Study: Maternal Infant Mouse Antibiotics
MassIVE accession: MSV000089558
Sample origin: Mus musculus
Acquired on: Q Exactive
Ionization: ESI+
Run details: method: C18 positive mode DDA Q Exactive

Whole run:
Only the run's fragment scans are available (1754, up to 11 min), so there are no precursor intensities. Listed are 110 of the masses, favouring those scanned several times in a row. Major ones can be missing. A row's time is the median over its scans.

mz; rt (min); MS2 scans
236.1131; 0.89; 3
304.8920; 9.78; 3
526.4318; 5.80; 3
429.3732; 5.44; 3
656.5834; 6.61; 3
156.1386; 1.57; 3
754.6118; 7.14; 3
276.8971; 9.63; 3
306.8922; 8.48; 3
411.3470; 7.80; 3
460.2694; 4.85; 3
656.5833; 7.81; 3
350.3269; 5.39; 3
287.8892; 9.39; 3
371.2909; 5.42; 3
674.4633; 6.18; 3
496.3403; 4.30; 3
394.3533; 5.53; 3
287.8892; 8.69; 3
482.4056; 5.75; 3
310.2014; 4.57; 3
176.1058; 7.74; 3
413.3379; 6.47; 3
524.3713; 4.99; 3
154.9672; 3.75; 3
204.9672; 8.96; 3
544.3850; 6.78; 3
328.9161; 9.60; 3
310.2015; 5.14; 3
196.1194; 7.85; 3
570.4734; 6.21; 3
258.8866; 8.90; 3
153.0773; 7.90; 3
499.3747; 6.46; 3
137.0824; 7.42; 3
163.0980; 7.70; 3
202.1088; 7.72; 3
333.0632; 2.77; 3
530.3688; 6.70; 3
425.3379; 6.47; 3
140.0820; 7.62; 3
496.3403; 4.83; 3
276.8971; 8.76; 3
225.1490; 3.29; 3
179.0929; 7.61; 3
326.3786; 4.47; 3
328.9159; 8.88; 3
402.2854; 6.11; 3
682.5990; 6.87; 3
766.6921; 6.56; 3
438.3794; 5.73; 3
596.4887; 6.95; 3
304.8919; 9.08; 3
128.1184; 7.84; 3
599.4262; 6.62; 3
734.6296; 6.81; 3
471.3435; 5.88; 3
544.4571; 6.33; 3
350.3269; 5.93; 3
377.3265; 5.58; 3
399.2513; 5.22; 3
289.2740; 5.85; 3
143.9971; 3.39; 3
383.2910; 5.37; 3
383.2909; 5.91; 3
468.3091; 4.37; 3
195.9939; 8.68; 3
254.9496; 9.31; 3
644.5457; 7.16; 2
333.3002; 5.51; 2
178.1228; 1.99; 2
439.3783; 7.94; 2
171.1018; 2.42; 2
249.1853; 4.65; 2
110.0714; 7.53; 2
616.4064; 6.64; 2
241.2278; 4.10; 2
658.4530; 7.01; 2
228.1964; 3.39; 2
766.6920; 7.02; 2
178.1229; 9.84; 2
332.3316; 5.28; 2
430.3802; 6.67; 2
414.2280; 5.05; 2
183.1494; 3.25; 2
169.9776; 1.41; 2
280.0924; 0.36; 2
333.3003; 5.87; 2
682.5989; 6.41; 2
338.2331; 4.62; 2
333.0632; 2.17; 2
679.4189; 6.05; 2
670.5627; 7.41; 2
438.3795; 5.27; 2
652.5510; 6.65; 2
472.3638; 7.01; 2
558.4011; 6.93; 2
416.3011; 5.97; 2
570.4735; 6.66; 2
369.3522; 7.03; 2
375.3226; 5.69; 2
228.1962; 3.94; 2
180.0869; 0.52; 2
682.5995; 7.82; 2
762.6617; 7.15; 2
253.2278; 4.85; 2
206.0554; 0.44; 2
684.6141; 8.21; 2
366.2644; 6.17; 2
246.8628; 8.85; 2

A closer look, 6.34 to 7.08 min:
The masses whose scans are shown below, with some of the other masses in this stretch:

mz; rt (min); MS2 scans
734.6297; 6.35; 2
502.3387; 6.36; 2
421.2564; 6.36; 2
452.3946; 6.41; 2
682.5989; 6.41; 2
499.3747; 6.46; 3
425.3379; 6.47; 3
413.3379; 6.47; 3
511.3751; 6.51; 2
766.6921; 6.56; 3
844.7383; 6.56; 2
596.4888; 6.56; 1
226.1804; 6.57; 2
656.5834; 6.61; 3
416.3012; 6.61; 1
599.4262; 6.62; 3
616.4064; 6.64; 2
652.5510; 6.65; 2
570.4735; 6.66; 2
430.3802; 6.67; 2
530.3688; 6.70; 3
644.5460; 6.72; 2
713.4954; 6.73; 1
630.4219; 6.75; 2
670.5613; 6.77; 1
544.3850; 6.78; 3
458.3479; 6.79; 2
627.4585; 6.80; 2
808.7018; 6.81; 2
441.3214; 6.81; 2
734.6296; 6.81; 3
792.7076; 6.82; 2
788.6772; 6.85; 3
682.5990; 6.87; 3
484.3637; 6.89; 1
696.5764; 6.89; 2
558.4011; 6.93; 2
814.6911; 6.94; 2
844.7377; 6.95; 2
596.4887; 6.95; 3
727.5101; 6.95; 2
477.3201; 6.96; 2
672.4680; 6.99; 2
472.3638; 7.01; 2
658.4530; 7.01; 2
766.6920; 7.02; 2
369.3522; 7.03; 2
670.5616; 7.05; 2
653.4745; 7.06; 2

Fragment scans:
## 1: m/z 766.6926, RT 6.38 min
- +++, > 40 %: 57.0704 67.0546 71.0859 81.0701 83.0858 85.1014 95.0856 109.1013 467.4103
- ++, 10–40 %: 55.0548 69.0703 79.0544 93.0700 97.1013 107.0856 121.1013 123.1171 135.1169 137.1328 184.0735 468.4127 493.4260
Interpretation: Level 3: TG 44:1 | C47H88O6 | [M+NH4]+.
Peak assignments: 493.4260 C31H57O4+; 467.4103 C29H55O4+; 137.1328 C10H17+; 135.1169 C10H15+; 123.1171 C9H15+; 121.1013 C9H13+; 109.1013 C8H13+; 107.0856 C8H11+; 97.1013 C7H13+; 95.0856 C7H11+; 93.0700 C7H9+; 85.1014 C6H13+; 83.0858 C6H11+; 81.0701 C6H9+; 79.0544 C6H7+; 71.0859 C5H11+; 69.0703 C5H9+; 67.0546 C5H7+; 57.0704 C4H9+; 55.0548 C4H7+

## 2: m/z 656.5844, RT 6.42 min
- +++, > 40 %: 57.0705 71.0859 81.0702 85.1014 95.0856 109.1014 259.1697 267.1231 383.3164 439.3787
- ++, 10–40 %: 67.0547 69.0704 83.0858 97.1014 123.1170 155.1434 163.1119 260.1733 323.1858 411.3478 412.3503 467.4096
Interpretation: Lipid: TG 36:0 (C39H74O6, [M+NH4]+). Only the total of carbons and double bonds is known.
Peak assignments: 467.4096 C29H55O4+ (loss of C10H23NO2); 439.3787 C27H51O4+; 411.3478 C25H47O4+; 383.3164 C23H43O4+; 259.1697 C17H23O2+; 163.1119 C11H15O+; 155.1434 C10H19O+; 123.1170 C9H15+; 109.1014 C8H13+; 97.1014 C7H13+; 95.0856 C7H11+; 85.1014 C6H13+; 83.0858 C6H11+; 81.0702 C6H9+; 71.0859 C5H11+; 69.0704 C5H9+; 67.0547 C5H7+; 57.0705 C4H9+

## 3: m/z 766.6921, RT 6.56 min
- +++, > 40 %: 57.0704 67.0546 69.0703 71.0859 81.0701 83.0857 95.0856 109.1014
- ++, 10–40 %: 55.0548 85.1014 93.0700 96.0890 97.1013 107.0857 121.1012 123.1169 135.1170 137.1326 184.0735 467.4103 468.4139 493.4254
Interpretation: Level 3: TG 44:1 | C47H88O6 | [M+NH4]+.
Peak assignments: 493.4254 C31H57O4+; 467.4103 C29H55O4+; 137.1326 C10H17+; 135.1170 C10H15+; 123.1169 C9H15+; 121.1012 C9H13+; 109.1014 C8H13+; 107.0857 C8H11+; 97.1013 C7H13+; 95.0856 C7H11+; 93.0700 C7H9+; 85.1014 C6H13+; 83.0857 C6H11+; 81.0701 C6H9+; 71.0859 C5H11+; 69.0703 C5H9+; 67.0546 C5H7+; 57.0704 C4H9+; 55.0548 C4H7+

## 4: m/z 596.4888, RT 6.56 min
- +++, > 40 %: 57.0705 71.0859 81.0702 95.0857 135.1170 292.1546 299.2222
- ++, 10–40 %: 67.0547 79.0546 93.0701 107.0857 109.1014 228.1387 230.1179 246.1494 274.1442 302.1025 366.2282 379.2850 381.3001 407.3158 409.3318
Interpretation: The ion is C35H66NO6+. Class: Glycerolipids.
Peak assignments: 409.3318 C25H45O4+ (loss of C10H21NO2); 407.3158 C25H43O4+ (loss of C10H23NO2); 381.3001 C23H41O4+; 379.2850 C23H39O4+; 299.2222 C17H31O4+; 292.1546 C16H22NO4+; 274.1442 C16H20NO3+; 246.1494 C15H20NO2+; 230.1179 C14H16NO2+; 228.1387 C15H18NO+; 135.1170 C10H15+; 109.1014 C8H13+; 107.0857 C8H11+; 95.0857 C7H11+; 93.0701 C7H9+; 81.0702 C6H9+; 79.0546 C6H7+; 71.0859 C5H11+; 67.0547 C5H7+; 57.0705 C4H9+

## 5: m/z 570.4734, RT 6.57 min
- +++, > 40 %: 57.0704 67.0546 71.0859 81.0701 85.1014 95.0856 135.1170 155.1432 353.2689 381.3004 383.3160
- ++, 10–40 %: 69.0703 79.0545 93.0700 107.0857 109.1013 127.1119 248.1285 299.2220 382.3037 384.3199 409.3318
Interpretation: [M+NH4]+ of TG 30:1, C33H60O6 (rule-based lipid annotation).
Peak assignments: 409.3318 C25H45O4+ (loss of C8H19NO2); 383.3160 C23H43O4+ (loss of C10H21NO2); 381.3004 C23H41O4+ (loss of C10H23NO2); 353.2689 C21H37O4+; 299.2220 C17H31O4+; 248.1285 C14H18NO3+; 155.1432 C10H19O+; 135.1170 C10H15+; 127.1119 C8H15O+; 109.1013 C8H13+; 107.0857 C8H11+; 95.0856 C7H11+; 93.0700 C7H9+; 85.1014 C6H13+; 81.0701 C6H9+; 79.0545 C6H7+; 71.0859 C5H11+; 69.0703 C5H9+; 67.0546 C5H7+; 57.0704 C4H9+

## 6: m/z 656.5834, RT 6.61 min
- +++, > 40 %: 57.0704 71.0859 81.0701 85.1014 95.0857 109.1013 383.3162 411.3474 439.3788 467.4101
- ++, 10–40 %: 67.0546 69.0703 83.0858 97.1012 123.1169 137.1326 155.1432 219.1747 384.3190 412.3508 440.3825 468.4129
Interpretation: triacylglycerol; TG 36:0; C39H74O6; [M+NH4]+.
Peak assignments: 467.4101 C29H55O4+ (loss of C10H23NO2); 439.3788 C27H51O4+; 411.3474 C25H47O4+; 383.3162 C23H43O4+; 219.1747 C15H23O+; 155.1432 C10H19O+; 137.1326 C10H17+; 123.1169 C9H15+; 109.1013 C8H13+; 97.1012 C7H13+; 95.0857 C7H11+; 85.1014 C6H13+; 83.0858 C6H11+; 81.0701 C6H9+; 71.0859 C5H11+; 69.0703 C5H9+; 67.0546 C5H7+; 57.0704 C4H9+

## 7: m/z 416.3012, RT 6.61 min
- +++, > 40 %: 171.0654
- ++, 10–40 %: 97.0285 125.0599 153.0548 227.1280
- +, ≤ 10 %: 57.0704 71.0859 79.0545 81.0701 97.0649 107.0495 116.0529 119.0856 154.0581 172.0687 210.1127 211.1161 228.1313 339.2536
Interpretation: The ion is C22H42NO6+. Class: Carboxylic acids and derivatives.
Peak assignments: 227.1280 C12H19O4+ (loss of C10H23NO2); 171.0654 C8H11O4+; 153.0548 C8H9O3+; 125.0599 C7H9O2+; 97.0649 C6H9O+; 97.0285 C5H5O2+; 81.0701 C6H9+; 79.0545 C6H7+; 71.0859 C5H11+; 57.0704 C4H9+

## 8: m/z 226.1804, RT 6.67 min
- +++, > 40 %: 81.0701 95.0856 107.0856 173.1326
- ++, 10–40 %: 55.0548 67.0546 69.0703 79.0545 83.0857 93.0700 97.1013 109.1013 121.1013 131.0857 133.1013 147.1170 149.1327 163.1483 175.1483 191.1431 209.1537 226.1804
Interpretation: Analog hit: Brassylic acid | O=C(O)CCCCCCCCCCCC(=O)O | [M+H-H2O]+ | delta -0.9840 | +HN -O. Ion formula C13H24NO2+. The scaffold is a hypothesis.
Peak assignments: 226.1804 C13H24NO2+ (precursor); 209.1537 C13H21O2+ (loss of NH3); 191.1431 C13H19O+ (loss of H2O + NH3); 173.1326 C13H17+ (loss of 2 H2O + NH3); 163.1483 C12H19+ (loss of CH5NO2); 149.1327 C11H17+ (loss of C2H7NO2); 147.1170 C11H15+; 131.0857 C10H11+; 121.1013 C9H13+ (loss of C4H11NO2); 109.1013 C8H13+ (loss of C5H11NO2); 107.0856 C8H11+ (loss of C5H13NO2); 97.1013 C7H13+ (loss of C6H11NO2); 95.0856 C7H11+ (loss of C6H13NO2); 93.0700 C7H9+ (loss of C6H15NO2); 83.0857 C6H11+ (loss of C7H13NO2); 81.0701 C6H9+ (loss of C7H15NO2); 79.0545 C6H7+ (loss of C7H17NO2)

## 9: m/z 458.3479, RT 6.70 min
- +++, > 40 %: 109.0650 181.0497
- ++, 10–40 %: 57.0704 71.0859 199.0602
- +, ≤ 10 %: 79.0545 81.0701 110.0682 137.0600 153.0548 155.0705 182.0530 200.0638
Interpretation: The ion is C25H48NO6+.
Peak assignments: 199.0602 C9H11O5+; 181.0497 C9H9O4+; 153.0548 C8H9O3+; 137.0600 C8H9O2+; 109.0650 C7H9O+; 81.0701 C6H9+; 71.0859 C5H11+; 57.0704 C4H9+

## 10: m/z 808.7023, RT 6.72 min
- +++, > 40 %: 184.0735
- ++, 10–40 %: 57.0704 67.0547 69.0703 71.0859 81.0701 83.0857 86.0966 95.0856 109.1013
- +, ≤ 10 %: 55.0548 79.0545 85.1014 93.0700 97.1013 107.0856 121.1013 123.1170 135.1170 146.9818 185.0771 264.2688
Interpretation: Low-mass fragments fit 135.1170 C10H15+, 123.1170 C9H15+, 121.1013 C9H13+, 109.1013 C8H13+, 97.1013 C7H13+, 95.0856 C7H11+, 93.0700 C7H9+, 86.0966 C5H12N+, 85.1014 C6H13+, 83.0857 C6H11+, 81.0701 C6H9+, 79.0545 C6H7+, 71.0859 C5H11+, 69.0703 C5H9+, 67.0547 C5H7+, 55.0548 C4H7+. No confident formula. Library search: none.

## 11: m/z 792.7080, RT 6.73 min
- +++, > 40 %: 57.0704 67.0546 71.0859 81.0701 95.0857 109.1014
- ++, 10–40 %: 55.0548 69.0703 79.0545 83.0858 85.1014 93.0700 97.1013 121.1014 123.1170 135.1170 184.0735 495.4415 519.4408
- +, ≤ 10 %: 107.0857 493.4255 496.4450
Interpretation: Level 3: TG 46:2 | C49H90O6 | [M+NH4]+.
Peak assignments: 519.4408 C33H59O4+; 495.4415 C31H59O4+; 493.4255 C31H57O4+; 135.1170 C10H15+; 123.1170 C9H15+; 121.1014 C9H13+; 109.1014 C8H13+; 107.0857 C8H11+; 97.1013 C7H13+; 95.0857 C7H11+; 93.0700 C7H9+; 85.1014 C6H13+; 83.0858 C6H11+; 81.0701 C6H9+; 79.0545 C6H7+; 71.0859 C5H11+; 69.0703 C5H9+; 67.0546 C5H7+; 57.0704 C4H9+; 55.0548 C4H7+

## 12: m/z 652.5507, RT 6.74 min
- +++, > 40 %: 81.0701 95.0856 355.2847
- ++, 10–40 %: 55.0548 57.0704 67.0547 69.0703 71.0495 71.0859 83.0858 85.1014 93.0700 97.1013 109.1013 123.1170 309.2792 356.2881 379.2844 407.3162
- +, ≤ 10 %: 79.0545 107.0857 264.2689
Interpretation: Ion C39H74NO6+, likely [M+NH4]+ of C39H70O6; structure open. Class: Glycerolipids.
Peak assignments: 407.3162 C25H43O4+; 379.2844 C23H39O4+; 355.2847 C21H39O4+; 309.2792 C20H37O2+; 264.2689 C18H34N+; 123.1170 C9H15+; 109.1013 C8H13+; 107.0857 C8H11+; 97.1013 C7H13+; 95.0856 C7H11+; 93.0700 C7H9+; 85.1014 C6H13+; 83.0858 C6H11+; 81.0701 C6H9+; 79.0545 C6H7+; 71.0859 C5H11+; 71.0495 C4H7O+; 69.0703 C5H9+; 67.0547 C5H7+; 57.0704 C4H9+; 55.0548 C4H7+

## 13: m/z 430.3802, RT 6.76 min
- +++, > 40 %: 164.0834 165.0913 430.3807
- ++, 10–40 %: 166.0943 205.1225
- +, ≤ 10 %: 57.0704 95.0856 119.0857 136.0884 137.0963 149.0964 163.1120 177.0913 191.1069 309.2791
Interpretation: Low-mass fragments fit 165.0913 C10H13O2+. No confident formula. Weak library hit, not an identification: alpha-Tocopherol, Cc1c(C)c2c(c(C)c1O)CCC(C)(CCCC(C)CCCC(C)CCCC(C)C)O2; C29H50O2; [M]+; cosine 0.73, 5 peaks.

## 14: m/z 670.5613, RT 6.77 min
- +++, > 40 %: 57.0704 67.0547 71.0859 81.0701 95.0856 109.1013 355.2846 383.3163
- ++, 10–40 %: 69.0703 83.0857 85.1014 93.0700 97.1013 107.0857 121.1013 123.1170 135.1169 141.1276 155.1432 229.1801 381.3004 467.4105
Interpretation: Ion formula probably C39H76NO7+.
Peak assignments: 467.4105 C29H55O4+; 383.3163 C23H43O4+; 381.3004 C23H41O4+; 355.2846 C21H39O4+; 229.1801 C13H25O3+; 155.1432 C10H19O+; 141.1276 C9H17O+; 135.1169 C10H15+; 123.1170 C9H15+; 121.1013 C9H13+; 109.1013 C8H13+; 107.0857 C8H11+; 97.1013 C7H13+; 95.0856 C7H11+; 93.0700 C7H9+; 85.1014 C6H13+; 83.0857 C6H11+; 81.0701 C6H9+; 71.0859 C5H11+; 69.0703 C5H9+; 67.0547 C5H7+; 57.0704 C4H9+

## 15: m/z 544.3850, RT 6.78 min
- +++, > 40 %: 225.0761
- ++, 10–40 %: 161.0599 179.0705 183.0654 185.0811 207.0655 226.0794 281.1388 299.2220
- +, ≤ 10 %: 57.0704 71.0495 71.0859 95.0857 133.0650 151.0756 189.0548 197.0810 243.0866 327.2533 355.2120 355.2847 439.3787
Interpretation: Ion C29H54NO8+, likely [M+NH4]+ of C29H50O8; structure open. This scan alone may not settle the call.
Peak assignments: 439.3787 C27H51O4+ (loss of C2H3NO4); 355.2847 C21H39O4+ (loss of C8H15NO4); 355.2120 C19H31O6+ (loss of C10H23NO2); 327.2533 C19H35O4+; 299.2220 C17H31O4+; 281.1388 C15H21O5+; 243.0866 C11H15O6+; 225.0761 C11H13O5+; 207.0655 C11H11O4+; 197.0810 C10H13O4+; 189.0548 C11H9O3+; 185.0811 C9H13O4+; 183.0654 C9H11O4+; 179.0705 C10H11O3+; 161.0599 C10H9O2+; 151.0756 C9H11O2+; 133.0650 C9H9O+; 95.0857 C7H11+; 71.0859 C5H11+; 71.0495 C4H7O+; 57.0704 C4H9+

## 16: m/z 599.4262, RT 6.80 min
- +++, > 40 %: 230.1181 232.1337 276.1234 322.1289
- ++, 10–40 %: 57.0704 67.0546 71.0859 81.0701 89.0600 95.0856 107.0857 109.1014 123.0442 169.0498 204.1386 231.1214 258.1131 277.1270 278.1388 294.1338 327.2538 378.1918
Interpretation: Low-mass fragments fit 169.0498 C8H9O4+, 123.0442 C7H7O2+, 109.1014 C8H13+, 107.0857 C8H11+, 95.0856 C7H11+, 89.0600 C4H9O2+, 81.0701 C6H9+, 71.0859 C5H11+, 67.0546 C5H7+, 57.0704 C4H9+. No confident formula. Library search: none.

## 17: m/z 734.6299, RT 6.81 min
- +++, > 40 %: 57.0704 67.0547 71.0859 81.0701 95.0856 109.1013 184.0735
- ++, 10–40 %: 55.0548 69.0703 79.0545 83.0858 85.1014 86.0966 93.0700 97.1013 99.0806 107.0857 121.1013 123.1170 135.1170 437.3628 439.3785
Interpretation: Low-mass fragments fit 135.1170 C10H15+, 123.1170 C9H15+, 121.1013 C9H13+, 109.1013 C8H13+, 107.0857 C8H11+, 99.0806 C6H11O+, 97.1013 C7H13+, 95.0856 C7H11+, 93.0700 C7H9+, 86.0966 C5H12N+, 85.1014 C6H13+, 83.0858 C6H11+, 81.0701 C6H9+, 79.0545 C6H7+, 71.0859 C5H11+, 69.0703 C5H9+, 67.0547 C5H7+. No confident formula. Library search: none.

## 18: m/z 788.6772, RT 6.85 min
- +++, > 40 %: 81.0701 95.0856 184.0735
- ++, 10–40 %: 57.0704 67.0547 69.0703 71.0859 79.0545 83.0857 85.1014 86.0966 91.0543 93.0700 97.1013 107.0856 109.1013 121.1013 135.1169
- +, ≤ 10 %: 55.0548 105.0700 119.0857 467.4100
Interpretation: Low-mass fragments fit 135.1169 C10H15+, 121.1013 C9H13+, 119.0857 C9H11+, 109.1013 C8H13+, 107.0856 C8H11+, 105.0700 C8H9+, 97.1013 C7H13+, 95.0856 C7H11+, 93.0700 C7H9+, 91.0543 C7H7+, 86.0966 C5H12N+, 85.1014 C6H13+, 83.0857 C6H11+, 81.0701 C6H9+, 79.0545 C6H7+, 71.0859 C5H11+, 69.0703 C5H9+, 67.0547 C5H7+. No confident formula. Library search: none.

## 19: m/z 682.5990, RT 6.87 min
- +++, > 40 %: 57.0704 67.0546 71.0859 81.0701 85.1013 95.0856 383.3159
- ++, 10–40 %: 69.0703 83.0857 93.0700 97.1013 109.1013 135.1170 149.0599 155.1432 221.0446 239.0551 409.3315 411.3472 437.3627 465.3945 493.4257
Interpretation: triacylglycerol; TG 38:1; C41H76O6; [M+NH4]+.
Peak assignments: 493.4257 C31H57O4+ (loss of C10H23NO2); 465.3945 C29H53O4+; 437.3627 C27H49O4+; 411.3472 C25H47O4+; 409.3315 C25H45O4+; 383.3159 C23H43O4+; 155.1432 C10H19O+; 149.0599 C9H9O2+; 135.1170 C10H15+; 109.1013 C8H13+; 97.1013 C7H13+; 95.0856 C7H11+; 93.0700 C7H9+; 85.1013 C6H13+; 83.0857 C6H11+; 81.0701 C6H9+; 71.0859 C5H11+; 69.0703 C5H9+; 67.0546 C5H7+; 57.0704 C4H9+

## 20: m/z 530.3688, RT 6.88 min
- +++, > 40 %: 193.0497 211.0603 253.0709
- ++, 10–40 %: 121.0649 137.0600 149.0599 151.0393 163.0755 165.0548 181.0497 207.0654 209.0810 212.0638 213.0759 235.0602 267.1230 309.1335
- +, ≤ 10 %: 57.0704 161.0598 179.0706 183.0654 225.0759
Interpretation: Ion C28H52NO8+, likely [M+NH4]+ of C28H48O8; structure open. This scan alone may not settle the call.
Peak assignments: 267.1230 C14H19O5+; 253.0709 C12H13O6+; 235.0602 C12H11O5+; 225.0759 C11H13O5+; 213.0759 C10H13O5+; 211.0603 C10H11O5+; 209.0810 C11H13O4+; 207.0654 C11H11O4+; 193.0497 C10H9O4+; 183.0654 C9H11O4+; 181.0497 C9H9O4+; 179.0706 C10H11O3+; 165.0548 C9H9O3+; 163.0755 C10H11O2+; 161.0598 C10H9O2+; 151.0393 C8H7O3+; 149.0599 C9H9O2+; 137.0600 C8H9O2+; 121.0649 C8H9O+; 57.0704 C4H9+

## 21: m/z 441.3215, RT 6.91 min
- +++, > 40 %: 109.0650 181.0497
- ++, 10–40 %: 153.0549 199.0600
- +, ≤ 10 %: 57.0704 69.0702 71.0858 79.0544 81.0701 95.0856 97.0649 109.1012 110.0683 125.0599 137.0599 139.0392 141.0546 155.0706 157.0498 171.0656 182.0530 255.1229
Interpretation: Ion formula probably C25H45O6+.
Peak assignments: 255.1229 C13H19O5+ (loss of C12H26O); 199.0600 C9H11O5+; 181.0497 C9H9O4+; 155.0706 C8H11O3+; 153.0549 C8H9O3+; 141.0546 C7H9O3+; 137.0599 C8H9O2+; 125.0599 C7H9O2+; 109.0650 C7H9O+; 81.0701 C6H9+; 79.0544 C6H7+; 71.0858 C5H11+; 57.0704 C4H9+
Ranked candidates for C25H44O6 [M+H]+: 3,4-bis(2-ethylhexoxycarbonyl)cyclohexane-1-carboxylic acid, CCCCC(CC)COC(=O)C1CCC(C(=O)O)CC1C(=O)OCC(CC)CCCC 0.09; 3,5-bis(2-ethylhexoxycarbonyl)cyclohexane-1-carboxylic acid, CCCCC(CC)COC(=O)C1CC(C(=O)O)CC(C(=O)OCC(CC)CCCC)C1 0.05; 2,5-bis(2-ethylhexoxycarbonyl)cyclohexane-1-carboxylic acid, CCCCC(CC)COC(=O)C1CCC(C(=O)OCC(CC)CCCC)C(C(=O)O)C1 0.05; CC(C)CCCCCOC(=O)C1CCC(C(=O)O)CC1C(=O)OCCCCCC(C)C 0.04; 3,4-bis(octoxycarbonyl)cyclohexane-1-carboxylic acid, CCCCCCCCOC(=O)C1CCC(C(=O)O)CC1C(=O)OCCCCCCCC 0.03; none of these 0.74

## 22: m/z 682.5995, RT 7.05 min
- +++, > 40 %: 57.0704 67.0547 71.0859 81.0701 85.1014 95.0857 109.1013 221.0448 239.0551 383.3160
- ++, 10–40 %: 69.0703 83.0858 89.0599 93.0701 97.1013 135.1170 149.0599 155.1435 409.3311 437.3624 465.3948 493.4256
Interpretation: Level 3: TG 38:1 | C41H76O6 | [M+NH4]+. Only the total of carbons and double bonds is known.
Peak assignments: 493.4256 C31H57O4+ (loss of C10H23NO2); 465.3948 C29H53O4+; 437.3624 C27H49O4+; 409.3311 C25H45O4+; 383.3160 C23H43O4+; 155.1435 C10H19O+; 149.0599 C9H9O2+; 135.1170 C10H15+; 109.1013 C8H13+; 97.1013 C7H13+; 95.0857 C7H11+; 93.0701 C7H9+; 85.1014 C6H13+; 83.0858 C6H11+; 81.0701 C6H9+; 71.0859 C5H11+; 69.0703 C5H9+; 67.0547 C5H7+; 57.0704 C4H9+

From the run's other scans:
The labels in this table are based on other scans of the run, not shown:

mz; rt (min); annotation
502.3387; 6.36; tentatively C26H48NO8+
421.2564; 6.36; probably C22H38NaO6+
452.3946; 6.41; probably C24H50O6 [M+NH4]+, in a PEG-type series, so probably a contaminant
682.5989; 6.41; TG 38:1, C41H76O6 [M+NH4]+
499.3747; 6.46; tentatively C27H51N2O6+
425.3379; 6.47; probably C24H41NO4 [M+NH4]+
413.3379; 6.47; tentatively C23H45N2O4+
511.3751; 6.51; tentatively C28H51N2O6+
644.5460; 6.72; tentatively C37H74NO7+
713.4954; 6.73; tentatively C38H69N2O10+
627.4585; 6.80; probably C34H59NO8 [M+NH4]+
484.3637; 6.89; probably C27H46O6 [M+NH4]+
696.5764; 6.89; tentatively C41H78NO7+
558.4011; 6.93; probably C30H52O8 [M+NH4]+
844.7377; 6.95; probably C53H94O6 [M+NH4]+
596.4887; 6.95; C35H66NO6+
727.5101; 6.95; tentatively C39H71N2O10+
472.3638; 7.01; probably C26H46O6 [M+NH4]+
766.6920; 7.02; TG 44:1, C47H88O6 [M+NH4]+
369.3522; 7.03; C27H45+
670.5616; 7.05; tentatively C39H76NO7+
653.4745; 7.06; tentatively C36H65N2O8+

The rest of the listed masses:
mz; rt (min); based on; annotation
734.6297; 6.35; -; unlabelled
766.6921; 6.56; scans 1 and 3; TG 44:1, C47H88O6 [M+NH4]+
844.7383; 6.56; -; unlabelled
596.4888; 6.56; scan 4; C35H66NO6+
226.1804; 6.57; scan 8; C13H24NO2+
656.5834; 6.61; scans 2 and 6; TG 36:0, C39H74O6 [M+NH4]+
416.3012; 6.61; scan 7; C22H42NO6+
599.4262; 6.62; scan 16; unlabelled
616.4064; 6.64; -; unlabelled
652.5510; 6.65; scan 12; probably C39H70O6 [M+NH4]+
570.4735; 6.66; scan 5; TG 30:1, C33H60O6 [M+NH4]+
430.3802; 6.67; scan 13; unlabelled
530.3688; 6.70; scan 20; probably C28H48O8 [M+NH4]+
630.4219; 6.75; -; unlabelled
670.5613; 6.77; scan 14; tentatively C39H76NO7+
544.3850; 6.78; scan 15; probably C29H50O8 [M+NH4]+
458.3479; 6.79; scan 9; C25H48NO6+
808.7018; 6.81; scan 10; unlabelled
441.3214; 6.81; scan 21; tentatively C25H45O6+
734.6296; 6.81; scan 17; unlabelled
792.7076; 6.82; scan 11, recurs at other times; TG 46:2, C49H90O6 [M+NH4]+ (perhaps background, or a peak's tail)
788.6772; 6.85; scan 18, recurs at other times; unlabelled (perhaps background, or a peak's tail)
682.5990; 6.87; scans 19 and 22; TG 38:1, C41H76O6 [M+NH4]+
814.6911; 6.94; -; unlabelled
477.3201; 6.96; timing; probably [M+Na]+ of the molecule that gives 472.3638 (C26H46O6)
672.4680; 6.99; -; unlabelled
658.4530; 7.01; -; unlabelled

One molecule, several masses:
- At 7.01 min, 2 masses probably come from one molecule, C26H46O6: 472.3638 [M+NH4]+ and 477.3201 [M+Na]+.